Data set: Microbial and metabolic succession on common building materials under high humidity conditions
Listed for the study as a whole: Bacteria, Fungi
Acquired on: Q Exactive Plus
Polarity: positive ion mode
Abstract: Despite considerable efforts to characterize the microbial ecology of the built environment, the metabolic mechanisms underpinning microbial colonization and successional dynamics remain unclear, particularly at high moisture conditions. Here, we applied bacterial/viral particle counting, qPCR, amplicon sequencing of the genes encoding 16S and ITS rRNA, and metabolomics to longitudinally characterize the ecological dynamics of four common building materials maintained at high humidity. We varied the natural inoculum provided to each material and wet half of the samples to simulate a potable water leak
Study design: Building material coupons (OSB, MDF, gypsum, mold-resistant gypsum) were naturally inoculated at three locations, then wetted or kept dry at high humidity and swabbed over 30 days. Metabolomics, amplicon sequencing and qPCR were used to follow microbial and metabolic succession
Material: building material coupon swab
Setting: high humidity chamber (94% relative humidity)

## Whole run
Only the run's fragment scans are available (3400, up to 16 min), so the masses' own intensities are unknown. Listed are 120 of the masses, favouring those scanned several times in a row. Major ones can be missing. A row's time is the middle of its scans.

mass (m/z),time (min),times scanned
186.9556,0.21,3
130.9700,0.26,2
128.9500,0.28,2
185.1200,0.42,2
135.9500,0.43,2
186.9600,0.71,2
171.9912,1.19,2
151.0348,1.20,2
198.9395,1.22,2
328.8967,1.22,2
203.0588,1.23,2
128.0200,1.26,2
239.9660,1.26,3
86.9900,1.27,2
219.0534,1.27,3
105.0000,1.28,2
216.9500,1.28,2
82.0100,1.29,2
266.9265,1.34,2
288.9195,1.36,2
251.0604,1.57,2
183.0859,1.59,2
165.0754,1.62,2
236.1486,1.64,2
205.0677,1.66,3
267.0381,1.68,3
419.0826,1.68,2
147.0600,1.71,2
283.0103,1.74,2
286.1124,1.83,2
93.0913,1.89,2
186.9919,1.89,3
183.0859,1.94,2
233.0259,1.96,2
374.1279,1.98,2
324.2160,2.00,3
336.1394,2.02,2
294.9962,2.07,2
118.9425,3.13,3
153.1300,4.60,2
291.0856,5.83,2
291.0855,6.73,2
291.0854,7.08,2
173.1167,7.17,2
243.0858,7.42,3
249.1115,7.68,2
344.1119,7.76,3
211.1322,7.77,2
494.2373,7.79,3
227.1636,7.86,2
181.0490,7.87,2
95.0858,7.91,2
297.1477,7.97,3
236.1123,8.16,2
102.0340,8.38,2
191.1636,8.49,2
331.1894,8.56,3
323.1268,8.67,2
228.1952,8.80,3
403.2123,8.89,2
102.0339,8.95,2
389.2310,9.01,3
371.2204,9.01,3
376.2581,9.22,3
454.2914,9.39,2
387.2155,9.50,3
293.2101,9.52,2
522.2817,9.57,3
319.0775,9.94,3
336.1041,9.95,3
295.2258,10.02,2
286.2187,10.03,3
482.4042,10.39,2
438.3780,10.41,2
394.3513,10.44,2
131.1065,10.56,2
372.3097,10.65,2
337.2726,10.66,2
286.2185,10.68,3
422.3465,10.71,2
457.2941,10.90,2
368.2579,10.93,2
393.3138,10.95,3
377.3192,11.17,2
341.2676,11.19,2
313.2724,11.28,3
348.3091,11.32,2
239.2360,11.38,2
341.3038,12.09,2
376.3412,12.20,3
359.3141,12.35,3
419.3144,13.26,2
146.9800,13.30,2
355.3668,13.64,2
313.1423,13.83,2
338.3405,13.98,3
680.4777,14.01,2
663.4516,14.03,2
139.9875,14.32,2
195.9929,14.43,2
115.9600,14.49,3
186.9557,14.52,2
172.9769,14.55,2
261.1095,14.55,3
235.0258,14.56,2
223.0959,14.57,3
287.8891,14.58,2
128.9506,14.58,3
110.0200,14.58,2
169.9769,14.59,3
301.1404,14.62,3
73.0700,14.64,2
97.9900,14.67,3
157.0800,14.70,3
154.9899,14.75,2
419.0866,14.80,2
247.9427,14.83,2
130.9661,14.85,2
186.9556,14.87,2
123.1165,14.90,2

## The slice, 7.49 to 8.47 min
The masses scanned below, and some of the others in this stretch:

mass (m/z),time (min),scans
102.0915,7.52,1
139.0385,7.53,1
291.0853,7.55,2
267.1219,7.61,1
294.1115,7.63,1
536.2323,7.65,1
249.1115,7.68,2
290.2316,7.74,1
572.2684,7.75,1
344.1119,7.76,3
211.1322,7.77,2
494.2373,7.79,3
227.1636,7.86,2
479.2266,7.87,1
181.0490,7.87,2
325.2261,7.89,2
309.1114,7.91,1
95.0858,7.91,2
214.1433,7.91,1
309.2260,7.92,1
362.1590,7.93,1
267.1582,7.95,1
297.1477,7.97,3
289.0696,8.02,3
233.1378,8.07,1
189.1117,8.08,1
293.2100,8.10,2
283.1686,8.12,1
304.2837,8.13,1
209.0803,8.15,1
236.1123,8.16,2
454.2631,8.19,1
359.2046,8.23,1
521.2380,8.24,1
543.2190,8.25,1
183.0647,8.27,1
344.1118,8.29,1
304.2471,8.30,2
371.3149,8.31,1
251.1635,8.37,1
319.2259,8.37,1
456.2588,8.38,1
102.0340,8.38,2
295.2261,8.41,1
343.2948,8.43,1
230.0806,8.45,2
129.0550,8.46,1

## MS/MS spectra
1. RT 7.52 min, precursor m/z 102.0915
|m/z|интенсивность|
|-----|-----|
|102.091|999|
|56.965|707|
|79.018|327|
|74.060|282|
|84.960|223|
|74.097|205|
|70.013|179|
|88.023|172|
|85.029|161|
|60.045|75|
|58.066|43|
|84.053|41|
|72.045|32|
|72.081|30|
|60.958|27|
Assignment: Ion formula C5H12NO+; adduct and structure open.

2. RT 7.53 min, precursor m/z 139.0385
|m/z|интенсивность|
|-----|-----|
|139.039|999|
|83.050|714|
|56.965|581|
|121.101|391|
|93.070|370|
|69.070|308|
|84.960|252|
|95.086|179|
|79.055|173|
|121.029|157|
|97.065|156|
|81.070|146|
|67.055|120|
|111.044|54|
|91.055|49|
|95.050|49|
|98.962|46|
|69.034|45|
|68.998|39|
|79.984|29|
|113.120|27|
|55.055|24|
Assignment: Ion formula C7H7O3+; adduct and structure open.

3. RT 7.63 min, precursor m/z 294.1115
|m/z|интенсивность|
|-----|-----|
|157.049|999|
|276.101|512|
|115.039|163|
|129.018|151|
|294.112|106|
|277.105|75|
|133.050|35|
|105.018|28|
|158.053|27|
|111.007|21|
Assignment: Tentative composition C18H16NO3+. This ion alone may not settle the call. Some main peaks are unassigned, so the spectrum may be mixed.

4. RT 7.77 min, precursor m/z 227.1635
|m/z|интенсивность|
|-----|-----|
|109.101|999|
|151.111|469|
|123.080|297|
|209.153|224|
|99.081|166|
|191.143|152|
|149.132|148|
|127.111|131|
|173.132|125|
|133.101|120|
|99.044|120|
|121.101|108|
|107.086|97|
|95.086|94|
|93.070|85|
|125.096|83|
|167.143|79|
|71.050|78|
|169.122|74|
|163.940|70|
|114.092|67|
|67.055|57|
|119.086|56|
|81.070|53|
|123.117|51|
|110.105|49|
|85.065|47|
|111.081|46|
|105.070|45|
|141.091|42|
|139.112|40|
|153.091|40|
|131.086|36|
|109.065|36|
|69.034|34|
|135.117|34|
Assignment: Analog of 7-methylidene-10-oxo-4-propan-2-ylundec-5-enoic acid (C=C(C=CC(CCC(=O)O)C(C)C)CCC(C)=O); mass difference -26.0157, -C2H2. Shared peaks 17, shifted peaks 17. Formula C13H22O3, [M+H]+. The link is tentative.
Annotated peaks:
  67.055: C5H7+
  71.050: C4H7O+
  81.070: C6H9+
  85.065: C5H9O+
  93.070: C7H9+
  95.086: C7H11+
  99.044: C5H7O2+
  105.070: C8H9+
  107.086: C8H11+
  109.065: C7H9O+
  109.101: C8H13+
  111.081: C7H11O+
  119.086: C9H11+
  121.101: C9H13+
  123.080: C8H11O+
  123.117: C9H15+
  127.111: C8H15O+
  131.086: C10H11+
  133.101: C10H13+
  135.117: C10H15+ (loss of C3H8O3)
  139.112: C9H15O+ (loss of C4H8O2)
  141.091: C8H13O2+ (loss of C5H10O)
  149.132: C11H17+ (loss of C2H6O3)
  151.111: C10H15O+ (loss of C3H8O2)
  153.091: C9H13O2+ (loss of C4H10O)
  167.143: C11H19O+ (loss of C2H4O2)
  169.122: C10H17O2+ (loss of C3H6O)
  173.132: C13H17+ (loss of 3 H2O)
  191.143: C13H19O+ (loss of 2 H2O)
  209.153: C13H21O2+ (loss of H2O)

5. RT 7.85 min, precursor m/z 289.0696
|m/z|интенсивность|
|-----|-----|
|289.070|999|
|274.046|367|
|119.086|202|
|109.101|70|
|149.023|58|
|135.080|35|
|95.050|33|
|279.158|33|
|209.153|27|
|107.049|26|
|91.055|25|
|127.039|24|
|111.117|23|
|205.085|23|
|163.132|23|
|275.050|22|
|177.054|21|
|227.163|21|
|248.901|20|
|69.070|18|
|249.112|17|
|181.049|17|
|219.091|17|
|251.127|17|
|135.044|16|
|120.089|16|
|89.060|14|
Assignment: C15H13O6+; most likely C15H12O6 as [M+H]+. No structure assigned. (p = 0.95). Likely class: Benzopyrans.
Annotated peaks:
  91.055: C7H7+
  95.050: C6H7O+
  107.049: C7H7O+
  127.039: C6H7O3+
  135.044: C8H7O2+
  149.023: C8H5O3+
  177.054: C10H9O3+
  181.049: C9H9O4+
  205.085: C12H13O3+ (loss of C3O3)
  274.046: C14H10O6+•
  289.070: C15H13O6+ (precursor)

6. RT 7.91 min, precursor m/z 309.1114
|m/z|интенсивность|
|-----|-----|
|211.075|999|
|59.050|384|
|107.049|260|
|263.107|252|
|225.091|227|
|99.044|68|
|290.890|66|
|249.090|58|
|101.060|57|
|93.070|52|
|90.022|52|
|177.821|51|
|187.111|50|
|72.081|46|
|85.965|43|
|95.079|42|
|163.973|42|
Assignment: Formula only (level 4): ion C19H17O4+; adduct uncertain.
Annotated peaks:
  59.050: C3H7O+
  93.070: C7H9+
  99.044: C5H7O2+
  101.060: C5H9O2+
  107.049: C7H7O+
  211.075: C14H11O2+ (loss of C5H6O2)
  225.091: C15H13O2+ (loss of C4H4O2)
  249.090: C17H13O2+ (loss of C2H4O2)
  263.107: C18H15O2+ (loss of CH2O2)

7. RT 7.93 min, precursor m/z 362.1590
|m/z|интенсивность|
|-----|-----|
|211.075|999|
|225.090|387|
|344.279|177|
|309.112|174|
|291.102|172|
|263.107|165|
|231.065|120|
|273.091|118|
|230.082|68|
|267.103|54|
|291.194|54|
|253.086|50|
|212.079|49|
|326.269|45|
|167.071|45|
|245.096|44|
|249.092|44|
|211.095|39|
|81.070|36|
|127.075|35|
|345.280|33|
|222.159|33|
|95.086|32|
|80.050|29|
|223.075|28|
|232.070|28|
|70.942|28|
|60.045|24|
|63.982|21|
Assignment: C19H24NO6+; most likely C19H20O6 as [M+NH4]+. No structure assigned. (p = 0.92).
Ranked candidates for C19H20O6 [M+NH4]+:
  carpinontriol B, O=C1CCc2ccc(O)c(c2)-c2cc(ccc2O)CC(O)C(O)C1O 18%
  Carpinontriol A, O=C1CC(O)C(O)Cc2ccc(O)c(c2)-c2cc(ccc2O)CC1O 8%
  O=C1CC(O)Cc2ccc(O)c(c2)-c2cc(ccc2O)CC(O)C1O 8%
  not listed 66%
Annotated peaks:
  167.071: C9H11O3+
  211.075: C14H11O2+
  225.090: C15H13O2+
  230.082: C13H12NO3+
  231.065: C13H11O4+
  245.096: C18H13O+
  249.092: C17H13O2+
  253.086: C16H13O3+
  263.107: C18H15O2+
  267.103: C17H15O3+
  273.091: C19H13O2+
  291.102: C19H15O3+
  309.112: C19H17O4+ (loss of 2 H2O + NH3)

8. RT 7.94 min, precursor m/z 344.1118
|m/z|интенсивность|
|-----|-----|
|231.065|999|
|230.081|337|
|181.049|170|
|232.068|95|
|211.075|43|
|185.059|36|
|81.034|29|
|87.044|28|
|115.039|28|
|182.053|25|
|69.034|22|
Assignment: C18H18NO6+; most likely C18H17NO6 as [M+H]+. No structure assigned. (p = 0.93). Likely class: Pyrans.
Ranked candidates for C18H17NO6 [M+H]+:
  Pestalamide A, CC(CC(=O)NC(=O)c1coc(Cc2ccccc2)cc1=O)C(=O)O 52%
  CC(CC(=O)O)C(=O)NC(=O)c1coc(Cc2ccccc2)cc1=O (in silico) 3%
  not listed 45%
Annotated peaks:
  181.049: C9H9O4+
  211.075: C14H11O2+
  230.081: C13H12NO3+
  231.065: C13H11O4+

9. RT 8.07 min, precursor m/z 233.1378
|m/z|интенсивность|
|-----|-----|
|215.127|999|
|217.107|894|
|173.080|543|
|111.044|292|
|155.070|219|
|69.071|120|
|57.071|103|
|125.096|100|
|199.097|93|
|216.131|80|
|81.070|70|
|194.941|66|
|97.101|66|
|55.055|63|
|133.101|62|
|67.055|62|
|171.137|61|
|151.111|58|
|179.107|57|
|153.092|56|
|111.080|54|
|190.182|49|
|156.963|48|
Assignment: C11H21O5+; most likely C11H20O5 as [M+H]+. No structure assigned. (p = 0.81).
Annotated peaks:
  55.055: C4H7+
  57.071: C4H9+
  67.055: C5H7+
  69.071: C5H9+
  81.070: C6H9+
  97.101: C7H13+
  111.044: C6H7O2+
  111.080: C7H11O+
  125.096: C8H13O+
  133.101: C10H13+
  151.111: C10H15O+
  155.070: C8H11O3+
  171.137: C10H19O2+ (loss of CH2O3)
  173.080: C8H13O4+ (loss of C3H8O)
  179.107: C11H15O2+ (loss of 3 H2O)
  199.097: C10H15O4+
  215.127: C11H19O4+ (loss of H2O)
  217.107: C10H17O5+ (loss of CH4)

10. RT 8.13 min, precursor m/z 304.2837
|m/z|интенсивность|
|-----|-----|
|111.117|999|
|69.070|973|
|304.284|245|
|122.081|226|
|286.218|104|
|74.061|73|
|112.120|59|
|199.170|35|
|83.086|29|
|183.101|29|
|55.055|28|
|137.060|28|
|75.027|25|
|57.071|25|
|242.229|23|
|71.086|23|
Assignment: Ion formula C17H38NO3+; adduct and structure open. (p = 1.00).
Annotated peaks:
  69.070: C5H9+
  111.117: C8H15+
  304.284: C17H38NO3+ (precursor)

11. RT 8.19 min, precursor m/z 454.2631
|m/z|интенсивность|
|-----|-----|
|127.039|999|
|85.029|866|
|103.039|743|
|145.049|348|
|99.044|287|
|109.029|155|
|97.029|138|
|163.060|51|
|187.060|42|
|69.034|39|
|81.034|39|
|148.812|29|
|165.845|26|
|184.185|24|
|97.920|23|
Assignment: C20H40NO10+; most likely C20H36O10 as [M+NH4]+. No structure assigned. (p = 0.99).
Ranked candidates for C20H36O10 [M+NH4]+:
  CCCCCC(CC)OC1OC(COC(=O)CC(C)(O)CC(=O)O)C(O)C(O)C1O 16%
  CCCCCCCCOC1OC(COC(=O)CC(C)(O)CC(=O)O)C(O)C(O)C1O (in silico) 3%
  not listed 81%
Annotated peaks:
  85.029: C4H5O2+
  97.029: C5H5O2+
  99.044: C5H7O2+
  103.039: C4H7O3+
  109.029: C6H5O2+
  127.039: C6H7O3+
  145.049: C6H9O4+
  163.060: C6H11O5+
  187.060: C8H11O5+

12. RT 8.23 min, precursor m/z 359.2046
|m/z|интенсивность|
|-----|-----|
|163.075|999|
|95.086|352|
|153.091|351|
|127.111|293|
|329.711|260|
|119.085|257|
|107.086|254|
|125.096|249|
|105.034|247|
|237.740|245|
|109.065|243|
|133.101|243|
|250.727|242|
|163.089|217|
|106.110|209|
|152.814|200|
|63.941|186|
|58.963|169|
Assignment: Low-mass fragments fit 133.101 C10H13+, 119.085 C9H11+, 109.065 C7H9O+, 107.086 C8H11+, 95.086 C7H11+. Candidate ion formulas, none certain: C18H31O7+ 0.27. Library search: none.

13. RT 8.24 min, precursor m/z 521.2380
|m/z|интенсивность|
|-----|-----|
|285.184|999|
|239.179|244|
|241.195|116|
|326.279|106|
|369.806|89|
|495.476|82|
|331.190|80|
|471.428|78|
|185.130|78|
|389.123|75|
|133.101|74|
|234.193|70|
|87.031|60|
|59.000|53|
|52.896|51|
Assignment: Tentative composition C27H37O10+. (p = 0.54).
Annotated peaks:
  133.101: C10H13+
  239.179: C18H23+
  241.195: C18H25+
  285.184: C19H25O2+
  331.190: C20H27O4+
  389.123: C20H21O8+

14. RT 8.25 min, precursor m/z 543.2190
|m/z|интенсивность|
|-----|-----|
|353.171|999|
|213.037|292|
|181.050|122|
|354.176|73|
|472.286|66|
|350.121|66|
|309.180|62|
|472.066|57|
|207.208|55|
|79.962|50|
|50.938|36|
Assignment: Tentative composition C27H36NaO10+. (p = 0.71).
Annotated peaks:
  181.050: C9H9O4+
  213.037: C7H10NaO6+
  353.171: C20H26NaO4+

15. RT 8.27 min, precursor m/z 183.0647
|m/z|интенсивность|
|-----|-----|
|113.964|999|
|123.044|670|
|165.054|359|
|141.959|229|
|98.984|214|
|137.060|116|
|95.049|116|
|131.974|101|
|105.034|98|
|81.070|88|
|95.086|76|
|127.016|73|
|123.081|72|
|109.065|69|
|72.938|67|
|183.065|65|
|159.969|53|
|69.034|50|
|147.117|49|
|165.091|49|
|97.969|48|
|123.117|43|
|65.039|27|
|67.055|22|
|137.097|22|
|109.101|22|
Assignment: C9H11O4+; most likely C9H10O4 as [M+H]+. No structure assigned. Some main peaks are unassigned, so the spectrum may be mixed.

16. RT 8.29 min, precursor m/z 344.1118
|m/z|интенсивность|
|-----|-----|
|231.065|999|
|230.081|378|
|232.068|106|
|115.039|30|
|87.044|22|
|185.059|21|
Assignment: C18H18NO6+; most likely C18H17NO6 as [M+H]+. No structure assigned. (p = 0.93).
Ranked candidates for C18H17NO6 [M+H]+:
  Pestalamide A, CC(CC(=O)NC(=O)c1coc(Cc2ccccc2)cc1=O)C(=O)O 52%
  CC(CC(=O)O)C(=O)NC(=O)c1coc(Cc2ccccc2)cc1=O (in silico) 3%
  not listed 45%
Annotated peaks:
  230.081: C13H12NO3+
  231.065: C13H11O4+

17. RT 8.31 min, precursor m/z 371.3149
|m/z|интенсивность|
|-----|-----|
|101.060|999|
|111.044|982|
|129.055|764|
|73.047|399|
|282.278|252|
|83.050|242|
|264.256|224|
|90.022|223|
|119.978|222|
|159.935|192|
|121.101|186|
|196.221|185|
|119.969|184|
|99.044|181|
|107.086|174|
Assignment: Ion formula C22H43O4+; adduct and structure open. (p = 0.99).
Annotated peaks:
  83.050: C5H7O+
  99.044: C5H7O2+
  101.060: C5H9O2+
  107.086: C8H11+
  111.044: C6H7O2+
  121.101: C9H13+
  129.055: C6H9O3+

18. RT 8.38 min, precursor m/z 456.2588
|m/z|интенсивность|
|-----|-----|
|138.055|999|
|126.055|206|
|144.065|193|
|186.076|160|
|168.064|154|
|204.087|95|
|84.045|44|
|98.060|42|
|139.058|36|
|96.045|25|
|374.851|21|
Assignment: Ion formula C23H38NO8+; adduct and structure open. (p = 0.99).
Annotated peaks:
  84.045: C4H6NO+
  98.060: C5H8NO+
  126.055: C6H8NO2+
  138.055: C7H8NO2+
  144.065: C6H10NO3+
  168.064: C8H10NO3+
  186.076: C8H12NO4+
  204.087: C8H14NO5+

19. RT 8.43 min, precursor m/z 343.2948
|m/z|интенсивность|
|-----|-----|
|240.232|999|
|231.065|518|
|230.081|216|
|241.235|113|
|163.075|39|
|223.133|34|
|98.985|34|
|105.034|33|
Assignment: Ion formula C19H39N2O3+; adduct and structure open. (p = 0.97). Likely class: Carboxylic acids and derivatives.
Annotated peaks:
  240.232: C15H30NO+

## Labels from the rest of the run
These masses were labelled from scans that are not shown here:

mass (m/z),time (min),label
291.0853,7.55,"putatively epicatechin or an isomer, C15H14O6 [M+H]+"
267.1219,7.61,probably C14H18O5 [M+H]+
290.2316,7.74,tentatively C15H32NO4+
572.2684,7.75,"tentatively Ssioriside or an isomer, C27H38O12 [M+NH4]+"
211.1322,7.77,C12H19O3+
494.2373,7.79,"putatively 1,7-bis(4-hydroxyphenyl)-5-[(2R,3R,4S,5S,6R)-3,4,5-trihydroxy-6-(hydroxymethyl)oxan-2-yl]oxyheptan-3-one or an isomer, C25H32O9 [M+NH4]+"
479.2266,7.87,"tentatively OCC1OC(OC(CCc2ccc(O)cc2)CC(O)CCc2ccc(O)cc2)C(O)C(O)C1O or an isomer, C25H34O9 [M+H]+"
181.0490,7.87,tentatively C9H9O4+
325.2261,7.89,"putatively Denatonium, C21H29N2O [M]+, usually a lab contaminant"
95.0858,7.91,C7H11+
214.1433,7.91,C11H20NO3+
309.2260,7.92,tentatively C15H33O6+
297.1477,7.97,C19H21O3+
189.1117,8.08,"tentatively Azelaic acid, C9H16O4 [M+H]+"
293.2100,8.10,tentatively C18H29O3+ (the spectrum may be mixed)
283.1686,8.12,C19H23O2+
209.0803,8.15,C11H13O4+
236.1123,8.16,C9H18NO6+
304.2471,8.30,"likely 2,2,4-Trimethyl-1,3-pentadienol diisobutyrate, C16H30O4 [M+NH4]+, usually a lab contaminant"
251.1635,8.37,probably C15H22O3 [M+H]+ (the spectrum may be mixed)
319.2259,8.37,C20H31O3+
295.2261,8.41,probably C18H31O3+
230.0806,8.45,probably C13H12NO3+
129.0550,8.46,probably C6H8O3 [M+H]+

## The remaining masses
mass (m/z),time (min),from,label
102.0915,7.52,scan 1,probably C5H12NO+
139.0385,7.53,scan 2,probably C7H7O3+
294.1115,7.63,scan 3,tentatively C18H16NO3+ (the spectrum may be mixed)
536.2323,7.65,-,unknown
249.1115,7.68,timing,probably [M+H-H2O]+ of the molecule that gives 267.1219 (C14H18O5)
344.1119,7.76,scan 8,probably C18H17NO6 [M+H]+
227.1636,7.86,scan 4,probably C13H22O3 [M+H]+
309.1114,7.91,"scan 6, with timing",probably [M+H-2H2O]+ of the molecule that gives 362.1590 (C19H20O6)
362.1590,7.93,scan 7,probably C19H20O6 [M+NH4]+
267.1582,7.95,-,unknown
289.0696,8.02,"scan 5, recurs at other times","probably C15H12O6 [M+H]+ (perhaps background, or a peak's tail)"
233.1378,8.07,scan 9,probably C11H20O5 [M+H]+
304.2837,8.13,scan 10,C17H38NO3+
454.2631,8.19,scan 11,probably C20H36O10 [M+NH4]+
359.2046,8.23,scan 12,unknown
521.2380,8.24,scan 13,tentatively C27H37O10+
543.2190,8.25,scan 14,tentatively C27H36NaO10+
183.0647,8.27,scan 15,probably C9H10O4 [M+H]+ (the spectrum may be mixed)
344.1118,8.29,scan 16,probably C18H17NO6 [M+H]+
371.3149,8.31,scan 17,C22H43O4+
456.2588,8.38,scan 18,C23H38NO8+
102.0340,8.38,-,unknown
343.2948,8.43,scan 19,C19H39N2O3+

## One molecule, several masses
- At 7.61 min, 2 masses probably come from one molecule, C14H18O5: 267.1219 [M+H]+ and 249.1115 [M+H-H2O]+.
- At 7.93 min, 2 masses probably come from one molecule, C19H20O6: 362.1590 [M+NH4]+ and 309.1114 [M+H-2H2O]+.